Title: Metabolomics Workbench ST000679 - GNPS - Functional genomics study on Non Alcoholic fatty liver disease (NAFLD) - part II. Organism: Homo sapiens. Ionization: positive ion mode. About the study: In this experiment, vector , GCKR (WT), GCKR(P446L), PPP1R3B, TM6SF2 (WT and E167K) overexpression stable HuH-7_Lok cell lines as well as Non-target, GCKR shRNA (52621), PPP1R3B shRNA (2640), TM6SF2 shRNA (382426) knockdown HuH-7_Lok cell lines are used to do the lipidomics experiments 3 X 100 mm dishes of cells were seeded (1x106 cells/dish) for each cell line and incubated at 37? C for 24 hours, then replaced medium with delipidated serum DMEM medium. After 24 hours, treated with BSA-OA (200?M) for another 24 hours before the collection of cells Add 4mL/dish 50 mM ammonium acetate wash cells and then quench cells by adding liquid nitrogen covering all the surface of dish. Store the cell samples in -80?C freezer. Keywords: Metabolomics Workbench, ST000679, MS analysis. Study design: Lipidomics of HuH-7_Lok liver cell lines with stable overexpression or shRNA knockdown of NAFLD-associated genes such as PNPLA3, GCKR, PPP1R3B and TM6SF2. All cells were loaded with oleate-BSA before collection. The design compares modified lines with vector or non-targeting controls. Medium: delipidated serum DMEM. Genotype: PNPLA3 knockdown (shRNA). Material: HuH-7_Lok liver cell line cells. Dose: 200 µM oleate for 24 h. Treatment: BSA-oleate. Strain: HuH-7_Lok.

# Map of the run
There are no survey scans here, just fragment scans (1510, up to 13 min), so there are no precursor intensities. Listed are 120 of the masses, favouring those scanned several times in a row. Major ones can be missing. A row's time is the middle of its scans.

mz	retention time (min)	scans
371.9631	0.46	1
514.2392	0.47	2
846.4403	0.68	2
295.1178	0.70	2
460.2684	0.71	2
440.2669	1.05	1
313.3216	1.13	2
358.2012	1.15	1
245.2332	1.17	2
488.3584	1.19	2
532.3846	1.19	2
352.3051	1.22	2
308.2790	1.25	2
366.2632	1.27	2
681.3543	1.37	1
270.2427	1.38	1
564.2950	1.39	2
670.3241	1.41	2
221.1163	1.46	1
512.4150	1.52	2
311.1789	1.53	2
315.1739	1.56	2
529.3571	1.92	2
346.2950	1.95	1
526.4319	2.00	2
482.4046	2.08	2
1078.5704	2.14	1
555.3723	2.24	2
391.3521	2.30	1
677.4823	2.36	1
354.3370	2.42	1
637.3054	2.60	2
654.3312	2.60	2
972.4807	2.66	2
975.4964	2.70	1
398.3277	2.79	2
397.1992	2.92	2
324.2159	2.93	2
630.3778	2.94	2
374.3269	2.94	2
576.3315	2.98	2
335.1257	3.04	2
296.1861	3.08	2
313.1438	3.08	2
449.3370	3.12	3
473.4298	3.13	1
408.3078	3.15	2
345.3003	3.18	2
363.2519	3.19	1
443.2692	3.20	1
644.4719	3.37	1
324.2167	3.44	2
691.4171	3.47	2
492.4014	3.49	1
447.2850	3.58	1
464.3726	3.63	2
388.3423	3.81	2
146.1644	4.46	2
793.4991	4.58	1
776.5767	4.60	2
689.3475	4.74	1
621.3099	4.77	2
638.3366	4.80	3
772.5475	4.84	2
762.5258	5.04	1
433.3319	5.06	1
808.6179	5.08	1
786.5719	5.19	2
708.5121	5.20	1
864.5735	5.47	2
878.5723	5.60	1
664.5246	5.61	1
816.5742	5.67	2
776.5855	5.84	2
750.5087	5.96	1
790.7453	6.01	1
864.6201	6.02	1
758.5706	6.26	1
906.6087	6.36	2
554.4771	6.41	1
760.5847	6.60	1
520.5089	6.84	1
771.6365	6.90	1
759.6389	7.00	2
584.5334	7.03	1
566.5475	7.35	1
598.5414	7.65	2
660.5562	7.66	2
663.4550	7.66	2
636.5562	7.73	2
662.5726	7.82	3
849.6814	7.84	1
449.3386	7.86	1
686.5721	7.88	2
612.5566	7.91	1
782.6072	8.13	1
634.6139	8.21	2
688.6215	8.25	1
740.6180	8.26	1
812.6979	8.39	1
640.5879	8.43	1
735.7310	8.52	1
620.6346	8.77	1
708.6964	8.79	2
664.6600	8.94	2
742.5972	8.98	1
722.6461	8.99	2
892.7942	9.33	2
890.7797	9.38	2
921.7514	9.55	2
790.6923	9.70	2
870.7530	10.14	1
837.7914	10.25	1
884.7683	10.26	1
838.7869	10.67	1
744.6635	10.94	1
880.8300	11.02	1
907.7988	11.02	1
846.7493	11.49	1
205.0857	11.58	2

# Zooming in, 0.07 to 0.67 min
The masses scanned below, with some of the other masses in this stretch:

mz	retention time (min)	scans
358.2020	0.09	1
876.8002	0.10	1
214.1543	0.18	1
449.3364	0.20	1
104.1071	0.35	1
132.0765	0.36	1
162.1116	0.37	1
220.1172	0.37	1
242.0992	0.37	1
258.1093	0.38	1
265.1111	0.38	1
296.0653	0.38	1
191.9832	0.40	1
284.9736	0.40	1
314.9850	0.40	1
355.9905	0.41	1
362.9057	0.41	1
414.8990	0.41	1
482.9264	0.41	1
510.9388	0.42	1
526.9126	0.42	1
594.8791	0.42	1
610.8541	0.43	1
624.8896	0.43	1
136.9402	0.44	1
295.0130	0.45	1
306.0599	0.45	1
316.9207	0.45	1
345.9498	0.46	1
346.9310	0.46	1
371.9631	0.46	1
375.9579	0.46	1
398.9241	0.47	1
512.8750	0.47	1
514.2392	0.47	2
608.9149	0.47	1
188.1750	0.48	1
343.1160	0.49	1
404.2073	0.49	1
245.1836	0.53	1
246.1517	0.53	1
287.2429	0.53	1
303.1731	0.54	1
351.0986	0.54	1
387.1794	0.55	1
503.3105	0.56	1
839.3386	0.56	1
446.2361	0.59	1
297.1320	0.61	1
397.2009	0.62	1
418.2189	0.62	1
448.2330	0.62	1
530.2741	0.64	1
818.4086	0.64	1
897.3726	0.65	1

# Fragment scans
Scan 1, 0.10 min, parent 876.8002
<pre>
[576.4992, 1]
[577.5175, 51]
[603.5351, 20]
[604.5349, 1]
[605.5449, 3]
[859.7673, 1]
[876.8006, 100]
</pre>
Assigned ions: 603.5351 C39H71O4+, 577.5175 C37H69O4+. Level 3: TG 52:2 | C55H102O6 | [M+NH4]+.

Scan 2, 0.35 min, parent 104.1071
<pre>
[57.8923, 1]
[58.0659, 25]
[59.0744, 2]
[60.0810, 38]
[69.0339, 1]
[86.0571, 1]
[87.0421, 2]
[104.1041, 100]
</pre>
Losses from the precursor: C2H6O to 58.0659. Ranked ion formulas (unconfirmed): C5H14NO+ 0.79. Under C5H14NO+: fragments: 60.0810 C3H10N+, 58.0659 C3H8N+.

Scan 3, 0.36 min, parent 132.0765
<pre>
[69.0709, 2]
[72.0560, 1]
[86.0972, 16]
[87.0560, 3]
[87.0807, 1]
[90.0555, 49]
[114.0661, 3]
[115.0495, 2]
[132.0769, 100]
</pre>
[M+H]+, C4H9N3O2, CN(CC(=O)O)C(=N)N, Creatine [level 2]. (Organic acids and derivatives / Carboxylic acids and derivatives)

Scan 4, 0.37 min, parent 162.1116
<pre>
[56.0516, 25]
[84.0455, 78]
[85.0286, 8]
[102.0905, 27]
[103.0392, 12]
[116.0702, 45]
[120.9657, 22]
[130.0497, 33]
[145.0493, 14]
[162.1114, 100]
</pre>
Losses from the precursor: C2H6O to 116.0702, C3H9N to 103.0392, C2H4O2 to 102.0905. Fragments: 116.0702 C5H10NO2+, 103.0392 C4H7O3+, 102.0905 C5H12NO+, 85.0286 C4H5O2+. The ion is C7H16NO3+.

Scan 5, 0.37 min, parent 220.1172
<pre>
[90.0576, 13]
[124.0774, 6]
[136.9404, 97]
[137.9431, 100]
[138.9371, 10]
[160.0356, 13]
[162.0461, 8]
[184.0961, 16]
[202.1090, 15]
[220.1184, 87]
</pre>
Losses from the precursor: 2 H2O to 184.0961. The ion is C9H18NO5+. Much of the strong signal is not assigned to this ion.

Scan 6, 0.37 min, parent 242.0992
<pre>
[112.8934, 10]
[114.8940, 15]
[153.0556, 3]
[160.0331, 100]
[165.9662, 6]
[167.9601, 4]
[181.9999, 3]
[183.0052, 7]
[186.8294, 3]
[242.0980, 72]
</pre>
The ion is C9H17NNaO5+. Another ion of the same compound would help confirm this.

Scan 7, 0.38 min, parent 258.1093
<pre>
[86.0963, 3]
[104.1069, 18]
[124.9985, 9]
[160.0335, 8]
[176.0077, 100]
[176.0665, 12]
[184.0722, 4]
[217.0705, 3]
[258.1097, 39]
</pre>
The ion is C8H21NO6P+.

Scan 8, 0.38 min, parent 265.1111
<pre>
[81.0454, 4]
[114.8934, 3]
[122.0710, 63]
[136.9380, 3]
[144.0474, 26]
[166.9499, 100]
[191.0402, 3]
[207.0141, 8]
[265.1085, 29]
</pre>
Fragment formulas: 144.0474 C6H10NOS+, 122.0710 C6H8N3+. The ion is C12H17N4OS+.

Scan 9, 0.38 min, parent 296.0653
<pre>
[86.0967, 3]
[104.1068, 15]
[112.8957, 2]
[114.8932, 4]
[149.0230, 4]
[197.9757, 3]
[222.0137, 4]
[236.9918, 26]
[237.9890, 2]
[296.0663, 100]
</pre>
Losses from the precursor: C3H9N to 236.9918. Likely Glycero-3-phosphocholine, C[N+](C)(C)CCOP(=O)([O-])OCC(O)CO (C8H20NO6P, [M+K]+). (p = 0.84). Likely class: Glycerophospholipids. This scan alone may not settle the call.
Candidates for C8H20NO6P [M+K]+, with the chance of each: Glycero-3-phosphocholine, C[N+](C)(C)CCOP(=O)([O-])OCC(O)CO 84%; other 16%

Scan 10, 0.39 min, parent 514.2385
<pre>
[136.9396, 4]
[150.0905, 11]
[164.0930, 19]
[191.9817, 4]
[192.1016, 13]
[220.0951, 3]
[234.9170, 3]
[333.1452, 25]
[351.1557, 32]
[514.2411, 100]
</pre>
Likely N-Acetylpuromycin, COc1ccc(CC(NC(C)=O)C(=O)NC2C(CO)OC(n3cnc4c(N(C)C)ncnc43)C2O)cc1 (C24H31N7O6, [M+H]+). (p = 0.74). Likely class: Purine nucleosides.
Candidates for C24H31N7O6 [M+H]+, with the chance of each: N-Acetylpuromycin, COc1ccc(CC(NC(C)=O)C(=O)NC2C(CO)OC(n3cnc4c(N(C)C)ncnc43)C2O)cc1 74%; other 26%

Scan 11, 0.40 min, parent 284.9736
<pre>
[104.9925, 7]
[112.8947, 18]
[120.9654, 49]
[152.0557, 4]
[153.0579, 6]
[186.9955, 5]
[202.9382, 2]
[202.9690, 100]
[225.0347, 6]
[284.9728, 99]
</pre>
Reads as inorganic or metal-containing ion. (p = 0.80)

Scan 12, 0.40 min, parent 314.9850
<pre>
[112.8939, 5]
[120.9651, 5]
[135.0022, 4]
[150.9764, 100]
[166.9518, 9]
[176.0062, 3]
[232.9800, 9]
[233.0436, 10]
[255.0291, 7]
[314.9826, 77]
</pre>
Reads as inorganic or metal-containing ion. (p = 0.80)

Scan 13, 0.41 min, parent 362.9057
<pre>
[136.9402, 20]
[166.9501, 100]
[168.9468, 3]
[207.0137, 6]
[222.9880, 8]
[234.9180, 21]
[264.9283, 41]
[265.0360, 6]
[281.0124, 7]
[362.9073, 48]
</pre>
Reads as inorganic or metal-containing ion. (p = 0.80)

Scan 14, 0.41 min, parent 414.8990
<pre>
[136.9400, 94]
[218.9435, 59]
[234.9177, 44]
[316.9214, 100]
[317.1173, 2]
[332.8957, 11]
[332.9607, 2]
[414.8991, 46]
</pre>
Reads as inorganic or metal-containing ion. (p = 0.80)

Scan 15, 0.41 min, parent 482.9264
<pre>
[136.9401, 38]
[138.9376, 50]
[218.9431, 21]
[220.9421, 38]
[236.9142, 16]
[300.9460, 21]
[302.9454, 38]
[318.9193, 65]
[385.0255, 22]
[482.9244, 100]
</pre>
Reads as inorganic or metal-containing ion. (p = 0.80)

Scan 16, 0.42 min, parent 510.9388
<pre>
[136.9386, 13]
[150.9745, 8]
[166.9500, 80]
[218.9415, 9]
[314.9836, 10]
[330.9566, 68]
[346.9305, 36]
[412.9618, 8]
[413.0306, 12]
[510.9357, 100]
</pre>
Reads as inorganic or metal-containing ion. (p = 0.80)

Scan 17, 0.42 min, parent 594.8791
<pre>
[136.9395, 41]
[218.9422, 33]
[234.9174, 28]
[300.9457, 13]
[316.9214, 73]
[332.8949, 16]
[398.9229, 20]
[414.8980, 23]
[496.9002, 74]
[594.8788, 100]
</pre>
Reads as inorganic or metal-containing ion. (p = 0.80)

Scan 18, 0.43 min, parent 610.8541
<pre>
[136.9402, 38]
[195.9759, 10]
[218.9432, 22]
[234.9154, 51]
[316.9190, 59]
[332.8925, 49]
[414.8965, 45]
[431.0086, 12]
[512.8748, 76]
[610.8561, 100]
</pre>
Reads as inorganic or metal-containing ion. (p = 0.80)

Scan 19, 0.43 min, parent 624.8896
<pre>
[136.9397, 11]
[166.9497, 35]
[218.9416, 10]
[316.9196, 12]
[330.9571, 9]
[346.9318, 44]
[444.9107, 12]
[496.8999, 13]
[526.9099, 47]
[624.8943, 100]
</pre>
Reads as inorganic or metal-containing ion. (p = 0.65)

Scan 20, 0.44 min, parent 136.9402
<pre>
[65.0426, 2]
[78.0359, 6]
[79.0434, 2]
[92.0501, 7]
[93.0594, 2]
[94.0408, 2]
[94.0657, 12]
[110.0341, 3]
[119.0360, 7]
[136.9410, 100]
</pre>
No confident match or formula.

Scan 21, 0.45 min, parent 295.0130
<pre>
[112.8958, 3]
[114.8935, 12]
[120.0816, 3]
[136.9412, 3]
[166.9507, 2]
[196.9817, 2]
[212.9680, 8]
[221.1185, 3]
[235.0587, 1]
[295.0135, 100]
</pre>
Reads as inorganic or metal-containing ion. This scan alone may not settle the call. (p = 0.78)

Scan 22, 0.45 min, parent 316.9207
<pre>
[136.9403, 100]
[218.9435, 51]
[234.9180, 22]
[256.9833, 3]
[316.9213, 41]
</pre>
Probably not a sample metabolite as such: salt cluster ion, C4H9O8PNaK2+. (p = 0.97)

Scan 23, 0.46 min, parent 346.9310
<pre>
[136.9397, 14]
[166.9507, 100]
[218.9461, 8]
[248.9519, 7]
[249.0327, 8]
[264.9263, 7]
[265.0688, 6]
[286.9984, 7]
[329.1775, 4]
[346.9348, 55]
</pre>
Reads as inorganic or metal-containing ion. (p = 0.80)

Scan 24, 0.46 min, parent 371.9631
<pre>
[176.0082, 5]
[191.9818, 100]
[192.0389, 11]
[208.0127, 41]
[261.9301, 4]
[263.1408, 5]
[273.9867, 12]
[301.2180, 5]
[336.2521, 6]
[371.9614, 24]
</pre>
Losses from the precursor: H3PO4 to 273.9867. Ranked ion formulas (unconfirmed): C7H8N3O11P2+ 0.10.

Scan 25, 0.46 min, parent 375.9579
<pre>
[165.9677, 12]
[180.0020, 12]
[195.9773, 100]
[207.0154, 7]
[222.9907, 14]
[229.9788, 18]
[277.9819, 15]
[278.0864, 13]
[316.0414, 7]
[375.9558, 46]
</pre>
Reads as inorganic or metal-containing ion. (p = 0.80)

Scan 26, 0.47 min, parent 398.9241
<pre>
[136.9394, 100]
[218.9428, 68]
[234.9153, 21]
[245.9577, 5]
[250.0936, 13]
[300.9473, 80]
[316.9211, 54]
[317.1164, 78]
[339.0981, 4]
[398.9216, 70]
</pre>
Reads as inorganic or metal-containing ion. (p = 0.80)

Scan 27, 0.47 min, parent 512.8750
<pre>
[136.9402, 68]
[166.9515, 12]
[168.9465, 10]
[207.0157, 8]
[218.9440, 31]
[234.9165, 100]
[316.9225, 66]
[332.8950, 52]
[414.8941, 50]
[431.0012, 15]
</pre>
Reads as inorganic or metal-containing ion. (p = 0.80)

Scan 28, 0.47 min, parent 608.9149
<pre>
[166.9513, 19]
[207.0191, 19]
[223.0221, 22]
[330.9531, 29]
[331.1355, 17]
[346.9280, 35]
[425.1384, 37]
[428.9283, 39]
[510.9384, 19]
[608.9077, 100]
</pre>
Reads as inorganic or metal-containing ion. (p = 0.65)

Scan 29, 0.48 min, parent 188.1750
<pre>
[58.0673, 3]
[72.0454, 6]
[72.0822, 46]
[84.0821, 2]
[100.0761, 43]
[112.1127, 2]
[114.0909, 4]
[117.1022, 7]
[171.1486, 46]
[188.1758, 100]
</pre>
Ion C9H22N3O+, likely [M+H]+ of C9H21N3O; structure open. (p = 0.89) Likely class: Carboximidic acids and derivatives.

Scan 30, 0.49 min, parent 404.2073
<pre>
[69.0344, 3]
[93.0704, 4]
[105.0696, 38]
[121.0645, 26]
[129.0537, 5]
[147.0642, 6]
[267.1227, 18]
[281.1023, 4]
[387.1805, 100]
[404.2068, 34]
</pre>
Ion C22H30NO6+, likely [M+NH4]+ of C22H26O6; structure open. (p = 0.99).
Candidates for C22H26O6 [M+NH4]+, with the chance of each: Cc1ccc(C2OC3COC(c4ccc(C)cc4)OC3C(C(O)CO)O2)cc1 47%; Cc1cccc(C2OC3COC(c4cccc(C)c4)OC3C(C(O)CO)O2)c1 6%; Cc1ccccc1C1OC2COC(c3ccccc3C)OC2C(C(O)CO)O1 5%; Cc1ccc(C2OCC(C3OC(c4ccc(C)cc4)OC3C(O)CO)O2)cc1 4%; other 38%

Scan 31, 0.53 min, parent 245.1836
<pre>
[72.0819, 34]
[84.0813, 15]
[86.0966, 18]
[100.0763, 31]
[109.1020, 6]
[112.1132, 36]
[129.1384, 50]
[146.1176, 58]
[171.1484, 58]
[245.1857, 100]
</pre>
No confident match or formula.

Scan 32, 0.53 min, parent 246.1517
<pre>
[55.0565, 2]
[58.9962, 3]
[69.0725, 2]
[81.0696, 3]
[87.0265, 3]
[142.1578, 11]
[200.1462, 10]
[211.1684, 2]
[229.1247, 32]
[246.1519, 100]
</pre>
Losses from the precursor: NH3 to 229.1247, CH2O2 to 200.1462. Tentatively 2-octyl-1,3-thiazolidine-4-carboxylic acid, CCCCCCCCC1NC(C(=O)O)CS1 (C12H23NO2S, [M+H]+). This scan alone may not settle the call. (p = 0.60).
Candidates for C12H23NO2S [M+H]+, with the chance of each: 2-octyl-1,3-thiazolidine-4-carboxylic acid, CCCCCCCCC1NC(C(=O)O)CS1 60%; other 40%

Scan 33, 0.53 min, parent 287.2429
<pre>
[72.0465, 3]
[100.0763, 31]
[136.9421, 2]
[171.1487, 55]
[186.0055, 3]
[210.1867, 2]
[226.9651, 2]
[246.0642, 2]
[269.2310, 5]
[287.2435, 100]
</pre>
Ion C14H31N4O2+, likely [M+H]+ of C14H30N4O2; structure open. This scan alone may not settle the call. (p = 0.80).
Candidates for C14H30N4O2 [M+H]+, with the chance of each: N1,N12-Diacetylspermine, CC(=O)NCCCNCCCCNCCCNC(C)=O 42%; other 58%

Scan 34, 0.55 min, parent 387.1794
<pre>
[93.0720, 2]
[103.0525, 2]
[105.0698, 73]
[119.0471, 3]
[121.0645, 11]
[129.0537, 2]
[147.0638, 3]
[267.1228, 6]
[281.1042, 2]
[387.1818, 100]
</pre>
Comes out with scan 30, and together they fit one molecule, C22H26O6, as [M+NH4]+ there and [M+H]+ here. That would make the ion C22H27O6+.
Candidates for C22H26O6 [M+H]+, with the chance of each: Cc1ccc(C2OC3COC(c4ccc(C)cc4)OC3C(C(O)CO)O2)cc1 51%; Cc1ccc(C2OCC(C3OC(c4ccc(C)cc4)OC3C(O)CO)O2)cc1 5%; Cc1ccc(C2OCC(C(O)C(O)C3COC(c4ccc(C)cc4)O3)O2)cc1 4%; other 40%

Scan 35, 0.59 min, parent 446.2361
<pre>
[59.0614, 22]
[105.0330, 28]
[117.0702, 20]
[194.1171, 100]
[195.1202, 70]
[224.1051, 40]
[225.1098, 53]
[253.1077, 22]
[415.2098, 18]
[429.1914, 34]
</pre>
Low-mass fragments fit 117.0702 C9H9+, 59.0614 C2H7N2+.

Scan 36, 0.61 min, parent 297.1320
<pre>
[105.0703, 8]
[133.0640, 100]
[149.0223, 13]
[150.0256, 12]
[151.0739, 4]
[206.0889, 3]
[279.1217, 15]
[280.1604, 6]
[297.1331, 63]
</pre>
Fragment formulas: 279.1217 C15H19O5+, 133.0640 C9H9O+, 105.0703 C8H9+. Ion C15H21O6+, likely [M+H]+ of C15H20O6; structure open. (p = 0.94) Likely class: Benzene and substituted derivatives.

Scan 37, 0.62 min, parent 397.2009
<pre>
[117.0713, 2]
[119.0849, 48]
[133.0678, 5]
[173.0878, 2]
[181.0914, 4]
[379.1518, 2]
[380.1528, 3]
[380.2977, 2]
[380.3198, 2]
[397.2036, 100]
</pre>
The ion is C24H29O5+. This scan alone may not settle the call. (p = 0.93).
Candidates for C24H30O6 [M+H-H2O]+, with the chance of each: Dimethyldibenzylidene sorbitol, Cc1ccc(C2OC3COC(c4ccc(C)c(C)c4)OC3C(C(O)CO)O2)cc1C 17%; Cc1ccc(C)c(C2OC3COC(c4cc(C)ccc4C)OC3C(C(O)CO)O2)c1 6%; other 77%

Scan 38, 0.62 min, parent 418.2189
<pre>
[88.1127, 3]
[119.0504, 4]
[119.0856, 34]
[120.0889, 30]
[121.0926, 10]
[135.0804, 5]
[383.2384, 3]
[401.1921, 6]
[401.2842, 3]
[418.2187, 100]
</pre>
Losses from the precursor: NH3 to 401.1921. Ranked ion formulas (unconfirmed): C18H32N3O8+ 0.53; C19H36N3O3S2+ 0.23. Under C18H32N3O8+: fragment formulas: 401.1921 C18H29N2O8+, 135.0804 C9H11O+, 119.0856 C9H11+, 88.1127 C5H14N+.

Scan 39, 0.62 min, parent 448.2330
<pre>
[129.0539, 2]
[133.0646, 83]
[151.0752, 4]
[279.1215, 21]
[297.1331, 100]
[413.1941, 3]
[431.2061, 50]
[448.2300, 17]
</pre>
Ion C24H34NO7+, likely [M+NH4]+ of C24H30O7; structure open. (p = 0.97)

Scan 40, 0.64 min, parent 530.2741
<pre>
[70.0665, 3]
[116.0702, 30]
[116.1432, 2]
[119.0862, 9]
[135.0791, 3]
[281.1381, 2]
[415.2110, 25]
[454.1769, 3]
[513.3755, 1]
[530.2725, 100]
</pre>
Low-mass fragments fit 119.0862 C9H11+, 116.1432 C7H18N+, 116.0702 C5H10NO2+. Ranked ion formulas (unconfirmed): C29H40NO8+ 0.37.

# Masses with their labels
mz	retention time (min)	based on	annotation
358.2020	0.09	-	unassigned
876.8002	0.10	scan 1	TG 52:2, C55H102O6 [M+NH4]+
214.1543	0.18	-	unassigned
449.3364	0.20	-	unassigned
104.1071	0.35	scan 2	unassigned
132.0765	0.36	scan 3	putatively Creatine, C4H9N3O2 [M+H]+
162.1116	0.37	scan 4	probably C7H16NO3+
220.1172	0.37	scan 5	probably C9H18NO5+ (the spectrum may be mixed)
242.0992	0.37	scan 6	probably C9H17NNaO5+
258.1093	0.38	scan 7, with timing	probably [M+H]+ of the molecule that gives 296.0653 (likely Glycero-3-phosphocholine)
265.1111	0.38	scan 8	probably C12H17N4OS+
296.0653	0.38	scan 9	likely Glycero-3-phosphocholine, C8H20NO6P [M+K]+
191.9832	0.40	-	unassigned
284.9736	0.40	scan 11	probably an inorganic or metal-containing ion
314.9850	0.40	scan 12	probably an inorganic or metal-containing ion
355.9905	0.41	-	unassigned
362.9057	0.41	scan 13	probably an inorganic or metal-containing ion
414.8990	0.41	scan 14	probably an inorganic or metal-containing ion
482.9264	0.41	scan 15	probably an inorganic or metal-containing ion
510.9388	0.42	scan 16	probably an inorganic or metal-containing ion
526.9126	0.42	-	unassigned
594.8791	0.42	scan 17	probably an inorganic or metal-containing ion
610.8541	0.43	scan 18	probably an inorganic or metal-containing ion
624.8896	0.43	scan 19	probably an inorganic or metal-containing ion
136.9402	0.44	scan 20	unassigned
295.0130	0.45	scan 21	probably an inorganic or metal-containing ion
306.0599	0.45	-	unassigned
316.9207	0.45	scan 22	probably a salt cluster ion
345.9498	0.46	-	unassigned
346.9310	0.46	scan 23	probably an inorganic or metal-containing ion
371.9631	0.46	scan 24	unassigned
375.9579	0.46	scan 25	probably an inorganic or metal-containing ion
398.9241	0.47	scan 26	probably an inorganic or metal-containing ion
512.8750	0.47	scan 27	probably an inorganic or metal-containing ion
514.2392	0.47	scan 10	likely N-Acetylpuromycin, C24H31N7O6 [M+H]+
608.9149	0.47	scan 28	probably an inorganic or metal-containing ion
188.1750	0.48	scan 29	probably C9H21N3O [M+H]+
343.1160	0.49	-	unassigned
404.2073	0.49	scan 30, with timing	probably [M+NH4]+ of the molecule that gives 387.1794 (C22H26O6)
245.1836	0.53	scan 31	unassigned
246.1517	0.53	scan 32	tentatively 2-octyl-1,3-thiazolidine-4-carboxylic acid, C12H23NO2S [M+H]+
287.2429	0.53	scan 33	probably C14H30N4O2 [M+H]+
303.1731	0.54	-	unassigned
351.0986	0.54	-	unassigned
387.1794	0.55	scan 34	probably C22H26O6 [M+H]+
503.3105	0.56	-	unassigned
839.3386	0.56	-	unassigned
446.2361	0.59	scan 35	unassigned
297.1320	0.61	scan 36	probably C15H20O6 [M+H]+
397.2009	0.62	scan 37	probably C24H29O5+
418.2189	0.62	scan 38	unassigned
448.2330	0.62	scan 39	probably C24H30O7 [M+NH4]+
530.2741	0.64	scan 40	unassigned
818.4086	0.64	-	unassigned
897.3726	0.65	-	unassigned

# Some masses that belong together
- At 0.38 min, 2 masses probably come from one molecule, likely Glycero-3-phosphocholine (C8H20NO6P): 296.0653 [M+K]+ and 258.1093 [M+H]+.
- At 0.55 min, 2 masses probably come from one molecule, C22H26O6: 387.1794 [M+H]+ and 404.2073 [M+NH4]+.